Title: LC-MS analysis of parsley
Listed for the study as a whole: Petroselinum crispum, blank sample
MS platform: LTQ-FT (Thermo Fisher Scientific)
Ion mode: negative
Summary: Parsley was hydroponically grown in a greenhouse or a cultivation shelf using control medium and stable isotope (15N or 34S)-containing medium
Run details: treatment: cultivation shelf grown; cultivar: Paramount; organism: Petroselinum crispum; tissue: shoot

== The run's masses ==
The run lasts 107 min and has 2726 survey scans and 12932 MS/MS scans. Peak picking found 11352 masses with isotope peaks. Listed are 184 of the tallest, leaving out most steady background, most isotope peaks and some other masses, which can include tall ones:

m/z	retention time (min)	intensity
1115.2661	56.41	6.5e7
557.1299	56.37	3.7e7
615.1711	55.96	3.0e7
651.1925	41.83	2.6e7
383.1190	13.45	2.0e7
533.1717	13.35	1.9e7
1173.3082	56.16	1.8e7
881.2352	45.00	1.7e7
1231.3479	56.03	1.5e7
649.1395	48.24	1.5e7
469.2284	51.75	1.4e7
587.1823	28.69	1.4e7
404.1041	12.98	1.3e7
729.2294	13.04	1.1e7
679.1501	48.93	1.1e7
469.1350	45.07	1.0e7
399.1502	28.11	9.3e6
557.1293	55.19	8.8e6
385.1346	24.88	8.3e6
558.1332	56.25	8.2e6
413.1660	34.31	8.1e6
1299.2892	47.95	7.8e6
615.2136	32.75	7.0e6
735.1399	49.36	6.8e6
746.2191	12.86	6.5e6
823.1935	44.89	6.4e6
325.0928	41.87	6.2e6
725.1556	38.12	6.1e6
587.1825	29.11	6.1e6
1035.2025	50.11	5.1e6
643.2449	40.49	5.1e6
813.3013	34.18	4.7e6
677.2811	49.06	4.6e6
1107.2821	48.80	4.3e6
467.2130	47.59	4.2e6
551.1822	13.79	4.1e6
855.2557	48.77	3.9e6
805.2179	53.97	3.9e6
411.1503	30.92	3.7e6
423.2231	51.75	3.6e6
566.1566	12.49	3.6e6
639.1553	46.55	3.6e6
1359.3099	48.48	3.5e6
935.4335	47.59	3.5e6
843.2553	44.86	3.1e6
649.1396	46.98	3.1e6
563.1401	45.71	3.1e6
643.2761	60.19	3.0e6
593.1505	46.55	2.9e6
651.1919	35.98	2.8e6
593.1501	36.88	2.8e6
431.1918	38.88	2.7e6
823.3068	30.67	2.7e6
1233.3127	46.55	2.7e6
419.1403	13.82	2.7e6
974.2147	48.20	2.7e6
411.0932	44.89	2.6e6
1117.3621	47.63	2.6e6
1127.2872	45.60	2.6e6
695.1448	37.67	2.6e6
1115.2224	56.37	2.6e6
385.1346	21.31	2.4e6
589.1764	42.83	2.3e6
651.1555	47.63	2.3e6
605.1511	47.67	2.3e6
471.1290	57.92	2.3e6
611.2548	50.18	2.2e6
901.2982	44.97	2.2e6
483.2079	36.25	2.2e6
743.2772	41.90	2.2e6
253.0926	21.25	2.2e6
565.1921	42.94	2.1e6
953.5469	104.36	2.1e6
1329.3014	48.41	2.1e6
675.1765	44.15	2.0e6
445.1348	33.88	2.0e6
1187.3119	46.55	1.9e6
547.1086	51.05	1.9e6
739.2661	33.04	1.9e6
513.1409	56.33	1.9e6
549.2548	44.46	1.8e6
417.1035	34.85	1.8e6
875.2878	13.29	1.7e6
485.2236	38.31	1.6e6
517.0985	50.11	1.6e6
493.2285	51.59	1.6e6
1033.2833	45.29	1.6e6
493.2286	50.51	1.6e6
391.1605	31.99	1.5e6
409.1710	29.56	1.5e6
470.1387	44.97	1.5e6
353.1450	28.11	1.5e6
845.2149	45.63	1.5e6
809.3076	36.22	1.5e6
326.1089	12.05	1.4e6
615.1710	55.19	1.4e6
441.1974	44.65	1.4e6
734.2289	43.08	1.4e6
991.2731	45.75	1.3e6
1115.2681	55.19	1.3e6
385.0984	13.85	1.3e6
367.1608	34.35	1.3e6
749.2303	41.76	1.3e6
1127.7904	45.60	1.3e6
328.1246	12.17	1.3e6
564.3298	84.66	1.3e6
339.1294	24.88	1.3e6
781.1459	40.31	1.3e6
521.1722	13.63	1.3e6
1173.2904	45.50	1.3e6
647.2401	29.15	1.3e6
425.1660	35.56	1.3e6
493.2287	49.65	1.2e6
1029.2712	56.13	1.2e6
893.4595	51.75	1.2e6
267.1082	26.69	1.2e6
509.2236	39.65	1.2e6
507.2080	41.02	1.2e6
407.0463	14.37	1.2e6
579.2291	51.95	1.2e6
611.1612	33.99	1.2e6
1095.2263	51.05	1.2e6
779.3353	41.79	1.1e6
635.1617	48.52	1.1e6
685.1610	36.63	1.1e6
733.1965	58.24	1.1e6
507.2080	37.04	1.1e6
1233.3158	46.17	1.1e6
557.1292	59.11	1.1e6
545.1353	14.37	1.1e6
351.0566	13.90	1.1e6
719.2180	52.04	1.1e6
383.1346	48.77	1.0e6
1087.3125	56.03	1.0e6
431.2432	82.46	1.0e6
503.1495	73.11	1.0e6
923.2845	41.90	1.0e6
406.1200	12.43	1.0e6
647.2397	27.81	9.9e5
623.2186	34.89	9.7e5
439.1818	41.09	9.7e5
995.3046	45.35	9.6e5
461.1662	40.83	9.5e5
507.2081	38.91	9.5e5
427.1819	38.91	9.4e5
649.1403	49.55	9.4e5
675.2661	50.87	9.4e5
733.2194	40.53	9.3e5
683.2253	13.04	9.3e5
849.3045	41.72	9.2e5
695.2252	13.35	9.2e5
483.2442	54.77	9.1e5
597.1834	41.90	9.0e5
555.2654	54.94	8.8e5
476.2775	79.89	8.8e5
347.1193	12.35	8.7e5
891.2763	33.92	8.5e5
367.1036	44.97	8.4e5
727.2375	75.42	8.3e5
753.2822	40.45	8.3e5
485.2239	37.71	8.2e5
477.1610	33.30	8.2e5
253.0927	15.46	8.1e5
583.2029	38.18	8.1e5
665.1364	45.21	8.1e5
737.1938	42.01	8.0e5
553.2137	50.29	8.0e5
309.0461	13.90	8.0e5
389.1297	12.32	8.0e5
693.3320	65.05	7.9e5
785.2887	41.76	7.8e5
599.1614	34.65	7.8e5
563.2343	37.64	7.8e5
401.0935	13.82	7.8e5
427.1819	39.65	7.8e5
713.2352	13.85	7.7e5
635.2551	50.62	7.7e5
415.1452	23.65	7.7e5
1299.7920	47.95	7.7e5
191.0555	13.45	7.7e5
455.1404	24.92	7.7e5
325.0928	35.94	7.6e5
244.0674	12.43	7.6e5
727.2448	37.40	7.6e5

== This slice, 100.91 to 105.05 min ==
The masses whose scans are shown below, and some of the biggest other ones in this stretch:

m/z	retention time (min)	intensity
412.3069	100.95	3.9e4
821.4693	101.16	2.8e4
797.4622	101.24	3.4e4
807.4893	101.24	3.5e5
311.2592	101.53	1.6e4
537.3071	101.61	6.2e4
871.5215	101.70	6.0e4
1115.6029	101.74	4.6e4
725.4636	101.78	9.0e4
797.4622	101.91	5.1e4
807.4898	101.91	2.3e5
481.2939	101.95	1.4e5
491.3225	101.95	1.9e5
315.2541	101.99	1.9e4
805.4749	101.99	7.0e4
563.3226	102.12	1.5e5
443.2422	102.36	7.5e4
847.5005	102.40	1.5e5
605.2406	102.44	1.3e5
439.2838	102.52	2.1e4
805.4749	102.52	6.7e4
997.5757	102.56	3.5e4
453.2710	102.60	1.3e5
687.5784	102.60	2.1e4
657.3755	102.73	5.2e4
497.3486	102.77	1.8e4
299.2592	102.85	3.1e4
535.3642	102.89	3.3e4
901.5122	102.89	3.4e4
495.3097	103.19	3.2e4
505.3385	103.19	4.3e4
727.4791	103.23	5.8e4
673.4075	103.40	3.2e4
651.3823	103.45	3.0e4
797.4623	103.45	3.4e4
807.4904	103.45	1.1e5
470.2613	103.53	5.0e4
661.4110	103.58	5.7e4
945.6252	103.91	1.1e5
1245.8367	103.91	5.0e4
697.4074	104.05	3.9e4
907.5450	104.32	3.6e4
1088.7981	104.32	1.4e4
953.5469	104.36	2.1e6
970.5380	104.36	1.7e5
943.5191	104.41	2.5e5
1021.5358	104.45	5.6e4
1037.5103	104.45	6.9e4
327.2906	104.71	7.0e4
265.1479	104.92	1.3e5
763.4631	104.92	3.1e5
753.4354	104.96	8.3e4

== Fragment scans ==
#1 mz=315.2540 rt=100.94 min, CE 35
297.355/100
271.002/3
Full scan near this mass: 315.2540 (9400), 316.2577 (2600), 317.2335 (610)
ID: Best ion formula, uncertain: C18H35O4-. Some main peaks are unassigned, so the spectrum may be mixed.

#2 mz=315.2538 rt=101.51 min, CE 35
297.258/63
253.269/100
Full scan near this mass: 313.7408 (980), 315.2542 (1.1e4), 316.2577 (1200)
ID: Best ion formula, uncertain: C18H35O4-. Some main peaks are unassigned, so the spectrum may be mixed.

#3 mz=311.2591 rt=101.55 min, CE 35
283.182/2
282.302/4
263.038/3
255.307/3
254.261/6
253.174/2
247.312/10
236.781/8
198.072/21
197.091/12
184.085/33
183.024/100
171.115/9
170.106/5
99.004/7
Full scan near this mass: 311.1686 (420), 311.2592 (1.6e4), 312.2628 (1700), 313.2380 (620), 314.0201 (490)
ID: Best ion formula, uncertain: C19H35O3-. Some main peaks are unassigned, so the spectrum may be mixed.

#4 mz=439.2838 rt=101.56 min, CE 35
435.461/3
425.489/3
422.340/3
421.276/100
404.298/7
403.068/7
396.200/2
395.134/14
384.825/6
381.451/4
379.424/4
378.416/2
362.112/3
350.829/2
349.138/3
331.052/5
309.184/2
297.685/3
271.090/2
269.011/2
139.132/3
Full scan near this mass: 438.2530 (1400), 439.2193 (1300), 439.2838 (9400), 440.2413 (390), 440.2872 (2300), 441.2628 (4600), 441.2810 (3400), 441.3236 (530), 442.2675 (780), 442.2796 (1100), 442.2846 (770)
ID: Formula candidates: C28H39O4-, score 0.45. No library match.

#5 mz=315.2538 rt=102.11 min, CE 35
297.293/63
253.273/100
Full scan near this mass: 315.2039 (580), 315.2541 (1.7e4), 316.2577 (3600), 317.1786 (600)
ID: Best ion formula, uncertain: C18H35O4-. Some main peaks are unassigned, so the spectrum may be mixed.

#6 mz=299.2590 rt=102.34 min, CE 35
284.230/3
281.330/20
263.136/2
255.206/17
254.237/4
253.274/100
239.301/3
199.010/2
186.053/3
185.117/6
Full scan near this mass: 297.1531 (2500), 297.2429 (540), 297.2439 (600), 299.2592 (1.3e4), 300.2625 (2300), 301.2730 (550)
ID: Best ion formula, uncertain: C18H35O3-. This scan alone may not settle the call. Some main peaks are unassigned, so the spectrum may be mixed.

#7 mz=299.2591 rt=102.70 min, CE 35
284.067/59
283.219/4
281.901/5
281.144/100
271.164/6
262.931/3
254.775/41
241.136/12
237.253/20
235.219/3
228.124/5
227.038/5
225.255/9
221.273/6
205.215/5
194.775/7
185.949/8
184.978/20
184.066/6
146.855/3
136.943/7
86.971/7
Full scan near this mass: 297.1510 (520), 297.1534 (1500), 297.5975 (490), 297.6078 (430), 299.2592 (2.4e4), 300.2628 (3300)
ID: Best ion formula, uncertain: C18H35O3-. Some main peaks are unassigned, so the spectrum may be mixed.

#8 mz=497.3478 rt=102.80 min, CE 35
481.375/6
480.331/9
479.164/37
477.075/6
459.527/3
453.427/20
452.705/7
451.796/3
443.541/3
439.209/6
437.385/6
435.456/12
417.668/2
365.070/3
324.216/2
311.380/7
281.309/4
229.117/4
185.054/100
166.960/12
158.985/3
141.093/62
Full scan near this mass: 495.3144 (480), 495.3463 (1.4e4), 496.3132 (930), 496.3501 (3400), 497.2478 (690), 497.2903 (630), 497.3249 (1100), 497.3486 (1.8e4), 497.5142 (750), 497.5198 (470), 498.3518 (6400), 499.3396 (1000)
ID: Best ion formula, uncertain: C28H49O7-. Some main peaks are unassigned, so the spectrum may be mixed.

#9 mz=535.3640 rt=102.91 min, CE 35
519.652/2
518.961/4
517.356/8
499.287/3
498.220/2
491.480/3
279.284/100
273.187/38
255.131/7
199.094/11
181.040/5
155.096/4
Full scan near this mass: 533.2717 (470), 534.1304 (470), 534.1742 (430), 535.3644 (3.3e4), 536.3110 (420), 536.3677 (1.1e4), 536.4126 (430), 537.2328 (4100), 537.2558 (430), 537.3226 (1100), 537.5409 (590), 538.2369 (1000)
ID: Best ion formula, uncertain: C31H51O7-. Some main peaks are unassigned, so the spectrum may be mixed.

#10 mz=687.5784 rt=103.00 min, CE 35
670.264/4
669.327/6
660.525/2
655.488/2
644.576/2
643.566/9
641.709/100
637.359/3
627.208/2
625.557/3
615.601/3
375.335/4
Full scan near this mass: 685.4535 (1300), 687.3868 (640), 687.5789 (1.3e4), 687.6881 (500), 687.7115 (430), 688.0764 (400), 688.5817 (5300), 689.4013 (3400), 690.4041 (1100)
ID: Best ion formula, uncertain: C40H79O8-. This scan alone may not settle the call. Some main peaks are unassigned, so the spectrum may be mixed.

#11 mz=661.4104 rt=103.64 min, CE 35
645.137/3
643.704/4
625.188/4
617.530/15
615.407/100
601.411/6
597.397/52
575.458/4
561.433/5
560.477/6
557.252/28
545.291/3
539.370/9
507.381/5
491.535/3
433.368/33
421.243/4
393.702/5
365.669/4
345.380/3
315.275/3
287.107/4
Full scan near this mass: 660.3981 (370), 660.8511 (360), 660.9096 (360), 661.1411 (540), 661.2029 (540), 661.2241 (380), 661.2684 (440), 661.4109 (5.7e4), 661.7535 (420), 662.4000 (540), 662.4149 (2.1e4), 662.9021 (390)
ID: Best ion formula, uncertain: C41H57O7-. Confidence 0.82. Likely class: Prenol lipids.
Annotated peaks: 615.407 C40H55O5- loss of CH2O2 | 597.397 C40H53O4- loss of CH2O2 + H2O | 561.433 C38H57O3- loss of C3O4 | 433.368 C28H49O3-

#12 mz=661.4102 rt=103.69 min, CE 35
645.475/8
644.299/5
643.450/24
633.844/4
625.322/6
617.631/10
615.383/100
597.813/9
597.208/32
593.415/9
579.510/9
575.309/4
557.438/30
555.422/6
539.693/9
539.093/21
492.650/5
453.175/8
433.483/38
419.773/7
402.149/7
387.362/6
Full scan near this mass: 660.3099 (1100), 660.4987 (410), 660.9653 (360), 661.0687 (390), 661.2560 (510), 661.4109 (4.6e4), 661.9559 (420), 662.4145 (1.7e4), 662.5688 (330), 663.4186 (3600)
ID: Best ion formula, uncertain: C41H57O7-. This scan alone may not settle the call. Some main peaks are unassigned, so the spectrum may be mixed.

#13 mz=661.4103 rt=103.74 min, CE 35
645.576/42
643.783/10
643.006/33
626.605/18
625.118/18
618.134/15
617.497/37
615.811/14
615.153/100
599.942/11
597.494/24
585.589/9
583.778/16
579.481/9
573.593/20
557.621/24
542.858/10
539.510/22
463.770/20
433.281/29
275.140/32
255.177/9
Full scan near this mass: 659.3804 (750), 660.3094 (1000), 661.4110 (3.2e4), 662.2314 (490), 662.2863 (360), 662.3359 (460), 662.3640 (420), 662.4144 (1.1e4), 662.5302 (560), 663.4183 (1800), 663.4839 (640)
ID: Best ion formula, uncertain: C41H57O7-. This scan alone may not settle the call. Some main peaks are unassigned, so the spectrum may be mixed.

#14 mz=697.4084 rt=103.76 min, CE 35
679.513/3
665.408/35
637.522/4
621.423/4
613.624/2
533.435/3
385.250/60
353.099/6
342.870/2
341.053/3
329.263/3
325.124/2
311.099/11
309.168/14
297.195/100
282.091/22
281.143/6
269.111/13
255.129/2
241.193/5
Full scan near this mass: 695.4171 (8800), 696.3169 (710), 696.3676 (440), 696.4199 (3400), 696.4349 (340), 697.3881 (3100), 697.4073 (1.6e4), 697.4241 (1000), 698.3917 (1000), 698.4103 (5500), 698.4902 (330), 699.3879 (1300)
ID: Best formula C35H52F2N10O3 as [M-H]-; not identified further.
Annotated peaks: 665.408 C34H50FN10O3- loss of CHF | 297.195 C12H22FN8- | 241.193 C13H25N2O2-

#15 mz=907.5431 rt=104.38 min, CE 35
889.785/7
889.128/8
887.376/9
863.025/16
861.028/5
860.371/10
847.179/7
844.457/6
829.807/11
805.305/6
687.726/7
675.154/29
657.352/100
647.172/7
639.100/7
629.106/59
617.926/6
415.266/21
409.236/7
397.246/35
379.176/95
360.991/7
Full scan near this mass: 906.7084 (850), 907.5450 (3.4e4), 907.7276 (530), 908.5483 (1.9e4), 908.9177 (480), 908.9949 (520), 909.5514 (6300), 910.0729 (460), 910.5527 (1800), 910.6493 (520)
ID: Best ion formula, uncertain: C49H79O15-.

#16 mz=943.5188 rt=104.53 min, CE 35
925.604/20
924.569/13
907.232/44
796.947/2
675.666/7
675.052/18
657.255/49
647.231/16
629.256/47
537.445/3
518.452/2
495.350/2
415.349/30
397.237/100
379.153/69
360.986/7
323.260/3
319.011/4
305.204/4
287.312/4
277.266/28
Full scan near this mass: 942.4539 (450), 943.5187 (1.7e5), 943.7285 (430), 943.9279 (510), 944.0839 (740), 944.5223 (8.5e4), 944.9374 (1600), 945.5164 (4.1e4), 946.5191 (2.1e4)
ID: Elutes with scan 15, and together they fit one molecule, C49H80O15, as [M-H]- there and [M+Cl]- here. Without that clue: Best ion formula, uncertain: C48H80O16P-. Confidence 0.54.
Annotated peaks: 657.255 C27H46O16P- | 629.256 C26H46O15P- | 397.237 C18H38O7P- | 379.153 C16H28O8P-

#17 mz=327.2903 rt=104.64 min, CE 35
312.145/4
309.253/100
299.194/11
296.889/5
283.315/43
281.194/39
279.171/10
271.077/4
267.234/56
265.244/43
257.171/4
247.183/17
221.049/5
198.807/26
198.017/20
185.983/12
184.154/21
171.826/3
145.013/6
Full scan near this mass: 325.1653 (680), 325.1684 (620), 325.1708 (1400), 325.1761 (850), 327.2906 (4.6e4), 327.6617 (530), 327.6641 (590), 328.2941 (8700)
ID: Best ion formula, uncertain: C20H39O3-. Some main peaks are unassigned, so the spectrum may be mixed.

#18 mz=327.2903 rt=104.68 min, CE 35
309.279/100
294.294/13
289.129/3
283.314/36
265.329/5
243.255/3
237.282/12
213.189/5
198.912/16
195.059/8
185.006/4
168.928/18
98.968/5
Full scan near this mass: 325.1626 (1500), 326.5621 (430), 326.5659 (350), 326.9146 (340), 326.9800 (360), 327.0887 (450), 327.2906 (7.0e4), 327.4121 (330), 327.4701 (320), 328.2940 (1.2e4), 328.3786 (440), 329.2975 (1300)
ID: Ion formula C20H39O3-; adduct and structure open. Confidence 0.93.
Possible structures for C20H40O3 [M-H]- (probability): 14-hydroxyicosanoic acid, CCCCCCC(O)CCCCCCCCCCCCC(=O)O 0.14 | 15-hydroxyicosanoic acid, CCCCCC(O)CCCCCCCCCCCCCC(=O)O 0.11 | 10-hydroxyicosanoic acid, CCCCCCCCCCC(O)CCCCCCCCC(=O)O 0.08 | 13-hydroxyicosanoic acid, CCCCCCCC(O)CCCCCCCCCCCC(=O)O 0.08 | 12-hydroxyicosanoic acid, CCCCCCCCC(O)CCCCCCCCCCC(=O)O 0.08 | something else 0.51
Annotated peaks: 309.279 C20H37O2- loss of H2O

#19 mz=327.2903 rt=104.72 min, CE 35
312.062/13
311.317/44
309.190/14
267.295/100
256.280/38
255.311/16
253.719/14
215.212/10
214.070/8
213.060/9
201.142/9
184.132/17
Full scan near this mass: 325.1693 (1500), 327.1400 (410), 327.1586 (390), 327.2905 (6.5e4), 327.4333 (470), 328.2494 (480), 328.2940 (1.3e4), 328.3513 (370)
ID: Best ion formula, uncertain: C20H39O3-. Some main peaks are unassigned, so the spectrum may be mixed.

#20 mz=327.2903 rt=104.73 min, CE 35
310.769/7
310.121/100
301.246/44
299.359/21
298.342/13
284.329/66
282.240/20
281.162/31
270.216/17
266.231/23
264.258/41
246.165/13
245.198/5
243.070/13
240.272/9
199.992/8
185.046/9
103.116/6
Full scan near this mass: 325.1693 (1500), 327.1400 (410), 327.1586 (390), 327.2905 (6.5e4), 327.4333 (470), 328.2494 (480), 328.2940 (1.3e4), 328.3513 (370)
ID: Best ion formula, uncertain: C20H39O3-. Some main peaks are unassigned, so the spectrum may be mixed.

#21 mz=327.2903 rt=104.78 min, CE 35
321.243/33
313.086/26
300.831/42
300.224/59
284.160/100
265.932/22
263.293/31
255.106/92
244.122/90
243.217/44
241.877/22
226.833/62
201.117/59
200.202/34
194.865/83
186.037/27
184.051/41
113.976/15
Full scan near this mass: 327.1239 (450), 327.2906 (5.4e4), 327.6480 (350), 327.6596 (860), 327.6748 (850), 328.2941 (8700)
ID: Best ion formula, uncertain: C20H39O3-. Some main peaks are unassigned, so the spectrum may be mixed.

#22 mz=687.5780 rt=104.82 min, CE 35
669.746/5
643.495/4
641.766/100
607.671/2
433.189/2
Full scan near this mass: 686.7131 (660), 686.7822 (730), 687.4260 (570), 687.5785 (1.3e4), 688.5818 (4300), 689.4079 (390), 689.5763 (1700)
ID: Reads as inorganic or metal-containing ion. Confidence 0.65.

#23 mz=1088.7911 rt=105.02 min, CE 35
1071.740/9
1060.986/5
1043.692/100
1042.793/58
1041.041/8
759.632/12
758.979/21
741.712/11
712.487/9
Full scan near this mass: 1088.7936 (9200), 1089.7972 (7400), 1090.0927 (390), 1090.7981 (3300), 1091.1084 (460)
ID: Best ion formula, uncertain: C63H111NO11P-. Some main peaks are unassigned, so the spectrum may be mixed.

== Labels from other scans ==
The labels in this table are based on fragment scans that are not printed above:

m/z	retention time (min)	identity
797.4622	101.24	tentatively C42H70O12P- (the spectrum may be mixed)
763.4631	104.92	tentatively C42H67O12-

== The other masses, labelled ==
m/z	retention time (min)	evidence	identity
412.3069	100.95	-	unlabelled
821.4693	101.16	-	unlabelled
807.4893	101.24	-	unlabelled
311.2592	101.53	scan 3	tentatively C19H35O3- (the spectrum may be mixed)
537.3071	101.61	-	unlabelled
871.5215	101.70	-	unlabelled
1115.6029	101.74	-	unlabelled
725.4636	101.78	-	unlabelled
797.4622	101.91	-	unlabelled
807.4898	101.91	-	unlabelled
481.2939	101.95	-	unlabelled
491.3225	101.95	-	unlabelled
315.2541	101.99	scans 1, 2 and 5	tentatively C18H35O4- (the spectrum may be mixed)
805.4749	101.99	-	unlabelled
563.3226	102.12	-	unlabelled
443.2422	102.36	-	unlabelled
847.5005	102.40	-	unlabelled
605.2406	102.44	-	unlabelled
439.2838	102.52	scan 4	unlabelled
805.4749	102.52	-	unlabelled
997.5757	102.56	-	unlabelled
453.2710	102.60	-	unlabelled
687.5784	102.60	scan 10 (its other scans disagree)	tentatively C40H79O8- (the spectrum may be mixed)
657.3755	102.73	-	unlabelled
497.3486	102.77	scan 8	tentatively C28H49O7- (the spectrum may be mixed)
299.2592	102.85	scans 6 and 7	tentatively C18H35O3- (the spectrum may be mixed)
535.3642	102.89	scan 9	tentatively C31H51O7- (the spectrum may be mixed)
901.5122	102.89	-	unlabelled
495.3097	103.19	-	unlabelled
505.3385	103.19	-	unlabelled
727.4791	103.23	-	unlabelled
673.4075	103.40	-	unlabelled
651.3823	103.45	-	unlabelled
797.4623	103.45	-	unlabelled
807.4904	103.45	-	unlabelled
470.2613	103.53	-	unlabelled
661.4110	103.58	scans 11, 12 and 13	tentatively C41H57O7-
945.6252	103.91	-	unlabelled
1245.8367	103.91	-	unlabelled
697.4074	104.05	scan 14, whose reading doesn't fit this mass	unlabelled
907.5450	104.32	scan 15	tentatively C49H79O15-, which with 953.5469 and 970.5380 fits [M-H]- of C49H80O15
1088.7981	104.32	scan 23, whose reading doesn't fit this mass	unlabelled
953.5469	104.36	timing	probably [M+HCOO]- of the molecule that gives 907.5450 (tentatively C49H80O15)
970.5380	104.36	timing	probably [M+NO3]- of the molecule that gives 907.5450 (tentatively C49H80O15)
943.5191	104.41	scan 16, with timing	tentatively C48H80O16P-, though it may just be [M+Cl]- of the molecule that gives 907.5450 (tentatively C49H80O15)
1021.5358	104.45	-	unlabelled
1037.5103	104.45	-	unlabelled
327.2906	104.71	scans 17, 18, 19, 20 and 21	tentatively C20H39O3- (the spectrum may be mixed)
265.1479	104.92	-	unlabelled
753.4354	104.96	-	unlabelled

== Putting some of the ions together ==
- At 104.32 min, 3 masses probably come from one molecule, C49H80O15: 907.5450 [M-H]-, 953.5469 [M+HCOO]- and 970.5380 [M+NO3]-.